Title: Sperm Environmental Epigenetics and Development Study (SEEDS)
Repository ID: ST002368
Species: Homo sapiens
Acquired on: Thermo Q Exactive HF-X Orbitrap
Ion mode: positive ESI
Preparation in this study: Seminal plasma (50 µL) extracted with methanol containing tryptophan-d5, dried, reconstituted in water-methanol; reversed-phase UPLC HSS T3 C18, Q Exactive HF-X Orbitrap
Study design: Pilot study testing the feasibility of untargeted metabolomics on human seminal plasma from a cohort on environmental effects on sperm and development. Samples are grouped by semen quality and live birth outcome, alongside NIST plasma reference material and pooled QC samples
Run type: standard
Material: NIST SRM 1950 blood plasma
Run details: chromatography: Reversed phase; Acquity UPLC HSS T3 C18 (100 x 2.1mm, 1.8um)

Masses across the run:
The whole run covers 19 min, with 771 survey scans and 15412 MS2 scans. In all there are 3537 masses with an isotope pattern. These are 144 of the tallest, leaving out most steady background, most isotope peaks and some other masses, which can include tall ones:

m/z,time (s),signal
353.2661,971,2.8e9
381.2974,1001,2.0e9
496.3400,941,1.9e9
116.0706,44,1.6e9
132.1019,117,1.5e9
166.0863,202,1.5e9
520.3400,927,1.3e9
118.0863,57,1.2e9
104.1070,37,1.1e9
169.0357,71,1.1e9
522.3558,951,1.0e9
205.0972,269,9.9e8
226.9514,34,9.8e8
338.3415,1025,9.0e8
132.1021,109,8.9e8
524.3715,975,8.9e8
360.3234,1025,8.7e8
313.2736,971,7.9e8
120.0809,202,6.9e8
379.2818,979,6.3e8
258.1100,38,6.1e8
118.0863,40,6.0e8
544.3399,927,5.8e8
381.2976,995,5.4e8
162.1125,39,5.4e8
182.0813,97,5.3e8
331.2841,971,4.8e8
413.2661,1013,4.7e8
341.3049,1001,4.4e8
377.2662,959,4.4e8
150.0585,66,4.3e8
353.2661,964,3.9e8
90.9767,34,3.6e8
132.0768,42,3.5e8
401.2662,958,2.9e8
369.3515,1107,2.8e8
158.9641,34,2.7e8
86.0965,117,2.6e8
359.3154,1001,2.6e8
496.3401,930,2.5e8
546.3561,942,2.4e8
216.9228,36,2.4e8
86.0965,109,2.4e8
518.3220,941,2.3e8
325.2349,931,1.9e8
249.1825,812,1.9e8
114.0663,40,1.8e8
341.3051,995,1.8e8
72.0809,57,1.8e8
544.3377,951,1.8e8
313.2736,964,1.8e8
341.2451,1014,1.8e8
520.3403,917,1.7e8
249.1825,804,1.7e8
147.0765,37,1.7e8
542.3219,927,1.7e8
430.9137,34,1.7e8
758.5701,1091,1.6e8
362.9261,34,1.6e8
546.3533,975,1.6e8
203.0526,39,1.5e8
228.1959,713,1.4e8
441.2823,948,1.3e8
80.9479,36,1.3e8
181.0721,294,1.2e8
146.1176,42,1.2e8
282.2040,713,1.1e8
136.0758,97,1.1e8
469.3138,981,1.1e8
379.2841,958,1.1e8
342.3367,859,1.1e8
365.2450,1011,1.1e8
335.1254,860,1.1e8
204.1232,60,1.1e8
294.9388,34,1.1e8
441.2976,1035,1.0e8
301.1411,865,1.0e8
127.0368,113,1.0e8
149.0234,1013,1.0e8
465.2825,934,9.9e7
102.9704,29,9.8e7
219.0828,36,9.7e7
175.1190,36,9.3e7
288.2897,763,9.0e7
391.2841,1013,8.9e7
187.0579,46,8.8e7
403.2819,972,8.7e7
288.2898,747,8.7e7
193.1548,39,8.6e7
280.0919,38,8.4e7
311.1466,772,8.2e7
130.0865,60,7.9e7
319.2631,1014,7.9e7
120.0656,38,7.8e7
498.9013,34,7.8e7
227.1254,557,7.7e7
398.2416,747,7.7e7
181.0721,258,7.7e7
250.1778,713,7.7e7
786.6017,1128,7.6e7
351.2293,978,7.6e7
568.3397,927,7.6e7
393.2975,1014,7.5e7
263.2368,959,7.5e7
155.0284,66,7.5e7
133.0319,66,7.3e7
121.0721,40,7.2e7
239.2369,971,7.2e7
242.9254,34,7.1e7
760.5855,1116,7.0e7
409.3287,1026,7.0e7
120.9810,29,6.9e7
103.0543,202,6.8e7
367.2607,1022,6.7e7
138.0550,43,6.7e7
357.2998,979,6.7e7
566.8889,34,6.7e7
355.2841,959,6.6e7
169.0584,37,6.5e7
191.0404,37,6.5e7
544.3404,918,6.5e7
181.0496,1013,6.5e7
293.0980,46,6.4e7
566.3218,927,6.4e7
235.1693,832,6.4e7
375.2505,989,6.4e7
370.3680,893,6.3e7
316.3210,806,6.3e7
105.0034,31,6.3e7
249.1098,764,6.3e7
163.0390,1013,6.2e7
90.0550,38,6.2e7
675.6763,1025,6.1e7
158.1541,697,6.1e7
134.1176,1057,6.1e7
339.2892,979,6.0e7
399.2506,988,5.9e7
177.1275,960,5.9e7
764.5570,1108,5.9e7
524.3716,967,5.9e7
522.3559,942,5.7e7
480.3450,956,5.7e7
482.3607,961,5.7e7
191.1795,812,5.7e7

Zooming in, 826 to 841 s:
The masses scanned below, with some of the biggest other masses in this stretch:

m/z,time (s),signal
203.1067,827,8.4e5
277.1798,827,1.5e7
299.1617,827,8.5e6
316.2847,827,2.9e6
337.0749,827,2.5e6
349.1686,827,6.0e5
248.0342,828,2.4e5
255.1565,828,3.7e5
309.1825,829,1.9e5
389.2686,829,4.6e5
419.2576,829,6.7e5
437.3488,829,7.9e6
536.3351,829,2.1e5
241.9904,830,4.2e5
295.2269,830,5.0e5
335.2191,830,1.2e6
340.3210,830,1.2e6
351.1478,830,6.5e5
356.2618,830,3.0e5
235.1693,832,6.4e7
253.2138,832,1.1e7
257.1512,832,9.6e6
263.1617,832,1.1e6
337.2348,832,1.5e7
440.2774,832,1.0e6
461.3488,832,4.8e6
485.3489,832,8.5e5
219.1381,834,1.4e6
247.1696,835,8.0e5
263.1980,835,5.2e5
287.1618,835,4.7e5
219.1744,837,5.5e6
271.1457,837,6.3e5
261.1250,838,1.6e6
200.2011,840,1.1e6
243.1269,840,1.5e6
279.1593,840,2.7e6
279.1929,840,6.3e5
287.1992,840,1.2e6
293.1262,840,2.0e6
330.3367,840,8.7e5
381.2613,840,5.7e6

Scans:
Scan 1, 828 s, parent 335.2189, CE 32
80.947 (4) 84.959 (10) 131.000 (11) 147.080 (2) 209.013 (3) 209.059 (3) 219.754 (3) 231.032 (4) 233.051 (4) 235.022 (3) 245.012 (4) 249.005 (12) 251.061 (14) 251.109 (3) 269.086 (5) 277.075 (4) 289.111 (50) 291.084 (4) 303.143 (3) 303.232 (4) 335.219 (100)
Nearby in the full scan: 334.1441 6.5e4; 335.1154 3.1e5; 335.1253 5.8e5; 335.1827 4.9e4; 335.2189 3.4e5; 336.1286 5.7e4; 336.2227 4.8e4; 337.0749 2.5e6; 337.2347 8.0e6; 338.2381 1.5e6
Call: Best ion formula, uncertain: C18H32NaO4+. A better scan would help confirm this. The spectrum may be mixed.

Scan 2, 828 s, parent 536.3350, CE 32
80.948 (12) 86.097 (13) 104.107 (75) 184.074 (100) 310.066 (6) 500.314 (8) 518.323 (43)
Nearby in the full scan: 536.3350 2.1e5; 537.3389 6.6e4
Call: A weak lead: LPC 18:2;O, C26H50NO8P, [M+H]+.
Fragment ions: 86.097 C5H12N+; 104.107 C5H14NO+; 184.074 C5H15NO4P+; 500.314 C26H47NO6P+; 518.323 C26H49NO7P+

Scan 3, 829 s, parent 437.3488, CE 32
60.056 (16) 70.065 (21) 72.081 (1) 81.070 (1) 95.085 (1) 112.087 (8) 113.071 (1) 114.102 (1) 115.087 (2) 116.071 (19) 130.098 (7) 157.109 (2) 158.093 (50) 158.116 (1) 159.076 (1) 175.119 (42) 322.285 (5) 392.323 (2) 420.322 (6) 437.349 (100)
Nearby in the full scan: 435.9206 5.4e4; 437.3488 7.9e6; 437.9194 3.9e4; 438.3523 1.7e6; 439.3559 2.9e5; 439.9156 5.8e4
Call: C24H45N4O3+; most likely C24H44N4O3 as [M+H]+. No structure assigned.
Fragment ions: 70.065 C4H8N+; 112.087 C5H10N3+; 116.071 C5H10NO2+; 130.098 C5H12N3O+; 158.093 C6H12N3O2+; 175.119 C6H15N4O2+; 322.285 C19H36N3O+; 420.322 C24H42N3O3+; 437.349 precursor

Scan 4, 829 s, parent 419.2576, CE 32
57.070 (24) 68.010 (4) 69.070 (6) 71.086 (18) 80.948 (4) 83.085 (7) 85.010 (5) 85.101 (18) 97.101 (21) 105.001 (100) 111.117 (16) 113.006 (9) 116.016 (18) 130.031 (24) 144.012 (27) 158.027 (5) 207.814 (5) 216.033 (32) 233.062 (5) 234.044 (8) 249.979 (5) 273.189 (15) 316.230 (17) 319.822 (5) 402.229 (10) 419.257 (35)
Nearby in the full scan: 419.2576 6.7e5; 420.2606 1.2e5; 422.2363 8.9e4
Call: Best ion formula, uncertain: C23H40KO4+. Another ion of the same compound would help confirm this. Some main peaks are unassigned, so the spectrum may be mixed.

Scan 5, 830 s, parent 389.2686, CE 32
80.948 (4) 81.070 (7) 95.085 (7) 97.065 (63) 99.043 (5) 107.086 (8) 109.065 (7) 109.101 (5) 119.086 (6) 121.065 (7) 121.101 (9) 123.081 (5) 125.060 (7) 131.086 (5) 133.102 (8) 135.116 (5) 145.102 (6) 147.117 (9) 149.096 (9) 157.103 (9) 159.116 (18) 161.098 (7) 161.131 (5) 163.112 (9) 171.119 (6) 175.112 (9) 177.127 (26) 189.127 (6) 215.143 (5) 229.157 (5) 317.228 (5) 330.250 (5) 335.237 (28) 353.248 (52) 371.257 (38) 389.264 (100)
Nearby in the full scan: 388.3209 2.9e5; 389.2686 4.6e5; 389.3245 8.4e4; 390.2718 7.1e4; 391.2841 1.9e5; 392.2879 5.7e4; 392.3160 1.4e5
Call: Mass differences fit 2 H2O to 353.248, 3 H2O to 335.237. Low-mass fragments fit 163.112 C11H15O+, 149.096 C10H13O+, 147.117 C11H15+, 125.060 C7H9O2+, 123.081 C8H11O+, 121.101 C9H13+, 121.065 C8H9O+, 119.086 C9H11+, 109.101 C8H13+, 109.065 C7H9O+, 107.086 C8H11+, 97.065 C6H9O+, 95.085 C7H11+, 81.070 C6H9+.

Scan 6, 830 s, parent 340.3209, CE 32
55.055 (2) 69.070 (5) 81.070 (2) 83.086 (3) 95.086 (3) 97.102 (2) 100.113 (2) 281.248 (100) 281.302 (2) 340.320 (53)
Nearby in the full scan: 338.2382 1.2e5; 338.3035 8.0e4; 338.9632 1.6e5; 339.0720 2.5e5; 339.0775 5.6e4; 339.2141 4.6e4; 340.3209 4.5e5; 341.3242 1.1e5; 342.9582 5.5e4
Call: Probably FA 16:1 ester of choline, C21H42NO2, as [M]+.
Fragment ions: 69.070 C5H9+; 281.248 C18H33O2+; 340.320 precursor

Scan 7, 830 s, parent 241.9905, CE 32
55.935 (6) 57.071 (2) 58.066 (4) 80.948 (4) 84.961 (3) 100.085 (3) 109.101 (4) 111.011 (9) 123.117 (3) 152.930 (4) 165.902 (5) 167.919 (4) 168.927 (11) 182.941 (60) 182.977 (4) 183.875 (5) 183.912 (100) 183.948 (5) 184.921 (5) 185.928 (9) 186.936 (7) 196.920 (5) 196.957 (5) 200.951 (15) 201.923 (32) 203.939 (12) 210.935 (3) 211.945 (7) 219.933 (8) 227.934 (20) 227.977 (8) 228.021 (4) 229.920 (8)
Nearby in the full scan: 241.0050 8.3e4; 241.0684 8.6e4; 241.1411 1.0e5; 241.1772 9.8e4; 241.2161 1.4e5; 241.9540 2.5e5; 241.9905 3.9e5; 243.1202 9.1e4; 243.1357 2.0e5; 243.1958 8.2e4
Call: Likely inorganic or metal-containing ion.

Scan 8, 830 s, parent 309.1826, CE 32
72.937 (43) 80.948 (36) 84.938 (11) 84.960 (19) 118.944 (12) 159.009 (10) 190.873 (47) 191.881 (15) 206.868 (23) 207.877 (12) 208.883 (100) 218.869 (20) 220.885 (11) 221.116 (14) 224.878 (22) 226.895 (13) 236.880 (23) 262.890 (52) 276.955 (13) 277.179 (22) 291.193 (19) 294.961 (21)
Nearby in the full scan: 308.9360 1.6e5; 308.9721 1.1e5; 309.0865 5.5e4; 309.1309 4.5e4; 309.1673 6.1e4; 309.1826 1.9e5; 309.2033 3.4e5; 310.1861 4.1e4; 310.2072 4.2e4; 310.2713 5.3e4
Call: The ion is C16H30KO3+. Another ion of the same compound would help confirm this. The spectrum may be mixed.

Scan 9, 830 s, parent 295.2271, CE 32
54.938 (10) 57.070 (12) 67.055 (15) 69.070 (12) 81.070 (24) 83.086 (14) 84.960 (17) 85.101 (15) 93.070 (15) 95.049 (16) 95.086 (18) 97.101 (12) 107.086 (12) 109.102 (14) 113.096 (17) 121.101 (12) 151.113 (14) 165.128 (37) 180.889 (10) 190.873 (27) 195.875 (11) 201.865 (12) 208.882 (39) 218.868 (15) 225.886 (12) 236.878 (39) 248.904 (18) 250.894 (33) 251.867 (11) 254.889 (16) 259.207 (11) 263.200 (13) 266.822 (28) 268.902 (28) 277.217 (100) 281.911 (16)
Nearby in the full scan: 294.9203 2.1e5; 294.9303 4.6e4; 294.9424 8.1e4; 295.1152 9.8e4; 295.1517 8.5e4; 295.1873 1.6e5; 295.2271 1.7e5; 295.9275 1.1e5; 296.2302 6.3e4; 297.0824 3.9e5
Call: Mass differences fit H2O to 277.217. Low-mass fragments fit 165.128 C11H17O+, 121.101 C9H13+, 113.096 C7H13O+, 109.102 C8H13+, 107.086 C8H11+, 97.101 C7H13+, 95.086 C7H11+, 95.049 C6H7O+, 93.070 C7H9+, 85.101 C6H13+, 83.086 C6H11+, 81.070 C6H9+, 69.070 C5H9+, 67.055 C5H7+, 57.070 C4H9+. The spectrum may be mixed.

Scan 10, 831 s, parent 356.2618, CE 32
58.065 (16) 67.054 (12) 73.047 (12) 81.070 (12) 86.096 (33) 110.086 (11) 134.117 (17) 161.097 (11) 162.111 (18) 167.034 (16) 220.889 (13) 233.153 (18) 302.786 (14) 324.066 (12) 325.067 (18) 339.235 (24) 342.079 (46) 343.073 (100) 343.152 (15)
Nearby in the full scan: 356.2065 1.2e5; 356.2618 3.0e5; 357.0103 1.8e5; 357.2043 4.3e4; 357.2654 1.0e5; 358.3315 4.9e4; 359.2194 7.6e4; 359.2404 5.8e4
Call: Mass differences fit NH3 to 339.235. Low-mass fragments fit 86.096 C5H12N+, 81.070 C6H9+, 67.054 C5H7+, 58.065 C3H8N+. Often a marker: 86.096 (leucine or isoleucine immonium); isomers are possible.

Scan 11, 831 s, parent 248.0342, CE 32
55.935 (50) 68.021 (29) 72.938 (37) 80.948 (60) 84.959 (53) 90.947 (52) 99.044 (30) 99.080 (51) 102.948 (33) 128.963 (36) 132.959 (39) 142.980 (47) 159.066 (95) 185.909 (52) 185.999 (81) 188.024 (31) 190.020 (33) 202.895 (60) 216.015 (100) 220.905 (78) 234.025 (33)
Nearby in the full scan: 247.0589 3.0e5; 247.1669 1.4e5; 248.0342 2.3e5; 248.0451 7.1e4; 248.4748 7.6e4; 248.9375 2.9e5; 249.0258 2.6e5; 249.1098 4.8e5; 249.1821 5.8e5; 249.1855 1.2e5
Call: Likely inorganic or metal-containing ion.

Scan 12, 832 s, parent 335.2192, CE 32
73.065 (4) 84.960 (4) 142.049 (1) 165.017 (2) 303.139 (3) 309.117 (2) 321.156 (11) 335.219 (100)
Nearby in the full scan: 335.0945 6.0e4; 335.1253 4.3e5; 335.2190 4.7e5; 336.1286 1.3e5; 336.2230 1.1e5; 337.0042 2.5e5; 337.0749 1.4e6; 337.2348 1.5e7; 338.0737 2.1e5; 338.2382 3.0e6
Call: Best ion formula, uncertain: C18H32NaO4+. A better scan would help confirm this. The spectrum may be mixed.

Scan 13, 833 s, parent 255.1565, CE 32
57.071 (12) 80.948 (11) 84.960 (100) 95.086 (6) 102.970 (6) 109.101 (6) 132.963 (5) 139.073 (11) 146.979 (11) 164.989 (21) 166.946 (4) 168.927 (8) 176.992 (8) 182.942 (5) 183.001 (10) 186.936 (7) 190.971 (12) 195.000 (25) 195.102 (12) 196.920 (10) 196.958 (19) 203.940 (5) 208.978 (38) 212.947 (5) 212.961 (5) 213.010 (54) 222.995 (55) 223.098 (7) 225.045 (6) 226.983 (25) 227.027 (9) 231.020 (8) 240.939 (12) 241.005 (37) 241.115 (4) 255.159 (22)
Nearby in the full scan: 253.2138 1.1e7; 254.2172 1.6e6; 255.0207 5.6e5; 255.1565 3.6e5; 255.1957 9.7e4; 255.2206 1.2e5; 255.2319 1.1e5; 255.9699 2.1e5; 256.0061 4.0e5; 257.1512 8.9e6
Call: No annotation. The spectrum may be mixed.

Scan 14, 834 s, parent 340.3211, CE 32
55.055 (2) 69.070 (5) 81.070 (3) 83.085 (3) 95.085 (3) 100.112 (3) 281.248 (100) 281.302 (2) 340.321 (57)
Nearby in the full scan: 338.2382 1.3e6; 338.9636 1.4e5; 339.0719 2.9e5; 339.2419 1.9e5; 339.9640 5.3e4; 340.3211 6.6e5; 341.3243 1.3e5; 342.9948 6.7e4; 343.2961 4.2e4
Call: Probably FA 16:1 ester of choline, C21H42NO2, as [M]+.
Fragment ions: 69.070 C5H9+; 281.248 C18H33O2+; 340.321 precursor

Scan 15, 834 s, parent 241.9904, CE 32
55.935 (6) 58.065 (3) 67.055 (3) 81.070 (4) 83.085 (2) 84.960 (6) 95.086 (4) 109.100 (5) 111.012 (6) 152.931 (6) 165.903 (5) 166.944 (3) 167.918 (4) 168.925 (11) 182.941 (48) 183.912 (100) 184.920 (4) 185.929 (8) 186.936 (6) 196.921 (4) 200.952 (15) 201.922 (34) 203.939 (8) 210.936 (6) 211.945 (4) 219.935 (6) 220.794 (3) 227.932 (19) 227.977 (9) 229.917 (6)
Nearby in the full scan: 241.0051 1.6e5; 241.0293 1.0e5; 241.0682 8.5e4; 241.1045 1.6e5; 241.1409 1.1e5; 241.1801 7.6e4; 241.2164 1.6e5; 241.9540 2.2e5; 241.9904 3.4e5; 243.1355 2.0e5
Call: Likely inorganic or metal-containing ion.

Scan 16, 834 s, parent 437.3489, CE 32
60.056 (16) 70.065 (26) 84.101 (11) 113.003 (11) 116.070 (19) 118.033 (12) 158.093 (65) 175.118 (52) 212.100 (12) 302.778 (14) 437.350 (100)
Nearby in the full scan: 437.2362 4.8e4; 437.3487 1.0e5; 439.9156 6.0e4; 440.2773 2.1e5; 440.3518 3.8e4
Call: C24H45N4O3+; most likely C24H44N4O3 as [M+H]+. No structure assigned. A better scan would help confirm this.
Fragment ions: 70.065 C4H8N+; 116.070 C5H10NO2+; 158.093 C6H12N3O2+; 175.118 C6H15N4O2+; 437.350 precursor

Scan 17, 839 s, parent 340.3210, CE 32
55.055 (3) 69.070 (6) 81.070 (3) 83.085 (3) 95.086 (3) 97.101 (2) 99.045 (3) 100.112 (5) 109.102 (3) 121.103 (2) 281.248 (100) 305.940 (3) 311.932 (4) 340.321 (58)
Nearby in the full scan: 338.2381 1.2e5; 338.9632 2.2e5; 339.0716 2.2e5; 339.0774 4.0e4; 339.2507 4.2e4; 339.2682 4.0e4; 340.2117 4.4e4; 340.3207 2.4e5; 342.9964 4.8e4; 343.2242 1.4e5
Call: Probably FA 16:1 ester of choline, C21H42NO2, as [M]+.
Fragment ions: 69.070 C5H9+; 100.112 C6H14N+; 281.248 C18H33O2+; 340.321 precursor

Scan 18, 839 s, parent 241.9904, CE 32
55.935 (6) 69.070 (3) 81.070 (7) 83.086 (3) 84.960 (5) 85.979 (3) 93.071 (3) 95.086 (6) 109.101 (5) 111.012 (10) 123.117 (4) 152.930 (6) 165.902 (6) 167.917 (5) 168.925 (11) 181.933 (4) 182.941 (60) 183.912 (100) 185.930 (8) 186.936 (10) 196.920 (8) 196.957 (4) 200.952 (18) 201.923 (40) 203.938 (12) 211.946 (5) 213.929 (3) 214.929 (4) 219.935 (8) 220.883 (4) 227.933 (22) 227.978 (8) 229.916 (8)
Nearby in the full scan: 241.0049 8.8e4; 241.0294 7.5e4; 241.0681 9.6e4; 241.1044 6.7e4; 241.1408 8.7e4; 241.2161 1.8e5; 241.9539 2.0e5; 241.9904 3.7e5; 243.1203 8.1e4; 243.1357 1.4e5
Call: Likely inorganic or metal-containing ion.

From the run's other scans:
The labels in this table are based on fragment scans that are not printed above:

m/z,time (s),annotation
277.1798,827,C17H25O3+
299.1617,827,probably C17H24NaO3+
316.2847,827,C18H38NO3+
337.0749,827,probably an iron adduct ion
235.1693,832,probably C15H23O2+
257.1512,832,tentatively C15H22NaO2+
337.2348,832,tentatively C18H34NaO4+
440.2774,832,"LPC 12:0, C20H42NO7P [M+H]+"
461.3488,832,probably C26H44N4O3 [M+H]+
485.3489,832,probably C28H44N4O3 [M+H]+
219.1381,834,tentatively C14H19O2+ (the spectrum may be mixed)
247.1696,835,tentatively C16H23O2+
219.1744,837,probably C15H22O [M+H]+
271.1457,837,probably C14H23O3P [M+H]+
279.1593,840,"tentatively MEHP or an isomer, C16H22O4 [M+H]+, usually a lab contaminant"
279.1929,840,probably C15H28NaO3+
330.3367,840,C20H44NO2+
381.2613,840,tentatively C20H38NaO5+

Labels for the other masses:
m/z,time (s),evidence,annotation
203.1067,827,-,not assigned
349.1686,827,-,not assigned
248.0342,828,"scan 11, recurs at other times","probably an inorganic or metal-containing ion (perhaps background, or a peak's tail)"
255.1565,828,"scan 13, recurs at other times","not assigned (perhaps background, or a peak's tail)"
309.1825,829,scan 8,probably C16H30KO3+ (the spectrum may be mixed)
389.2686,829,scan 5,not assigned
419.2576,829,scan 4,tentatively C23H40KO4+ (the spectrum may be mixed)
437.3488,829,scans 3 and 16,probably C24H44N4O3 [M+H]+
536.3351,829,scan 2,"tentatively LPC 18:2;O, C26H50NO8P [M+H]+"
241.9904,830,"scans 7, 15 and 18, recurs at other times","probably an inorganic or metal-containing ion (perhaps background, or a peak's tail)"
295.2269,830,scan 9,not assigned
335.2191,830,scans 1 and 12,tentatively C18H32NaO4+ (the spectrum may be mixed)
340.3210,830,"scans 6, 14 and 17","likely FA 16:1 ester of choline, C21H42NO2 [M]+"
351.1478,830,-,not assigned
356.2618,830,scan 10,not assigned
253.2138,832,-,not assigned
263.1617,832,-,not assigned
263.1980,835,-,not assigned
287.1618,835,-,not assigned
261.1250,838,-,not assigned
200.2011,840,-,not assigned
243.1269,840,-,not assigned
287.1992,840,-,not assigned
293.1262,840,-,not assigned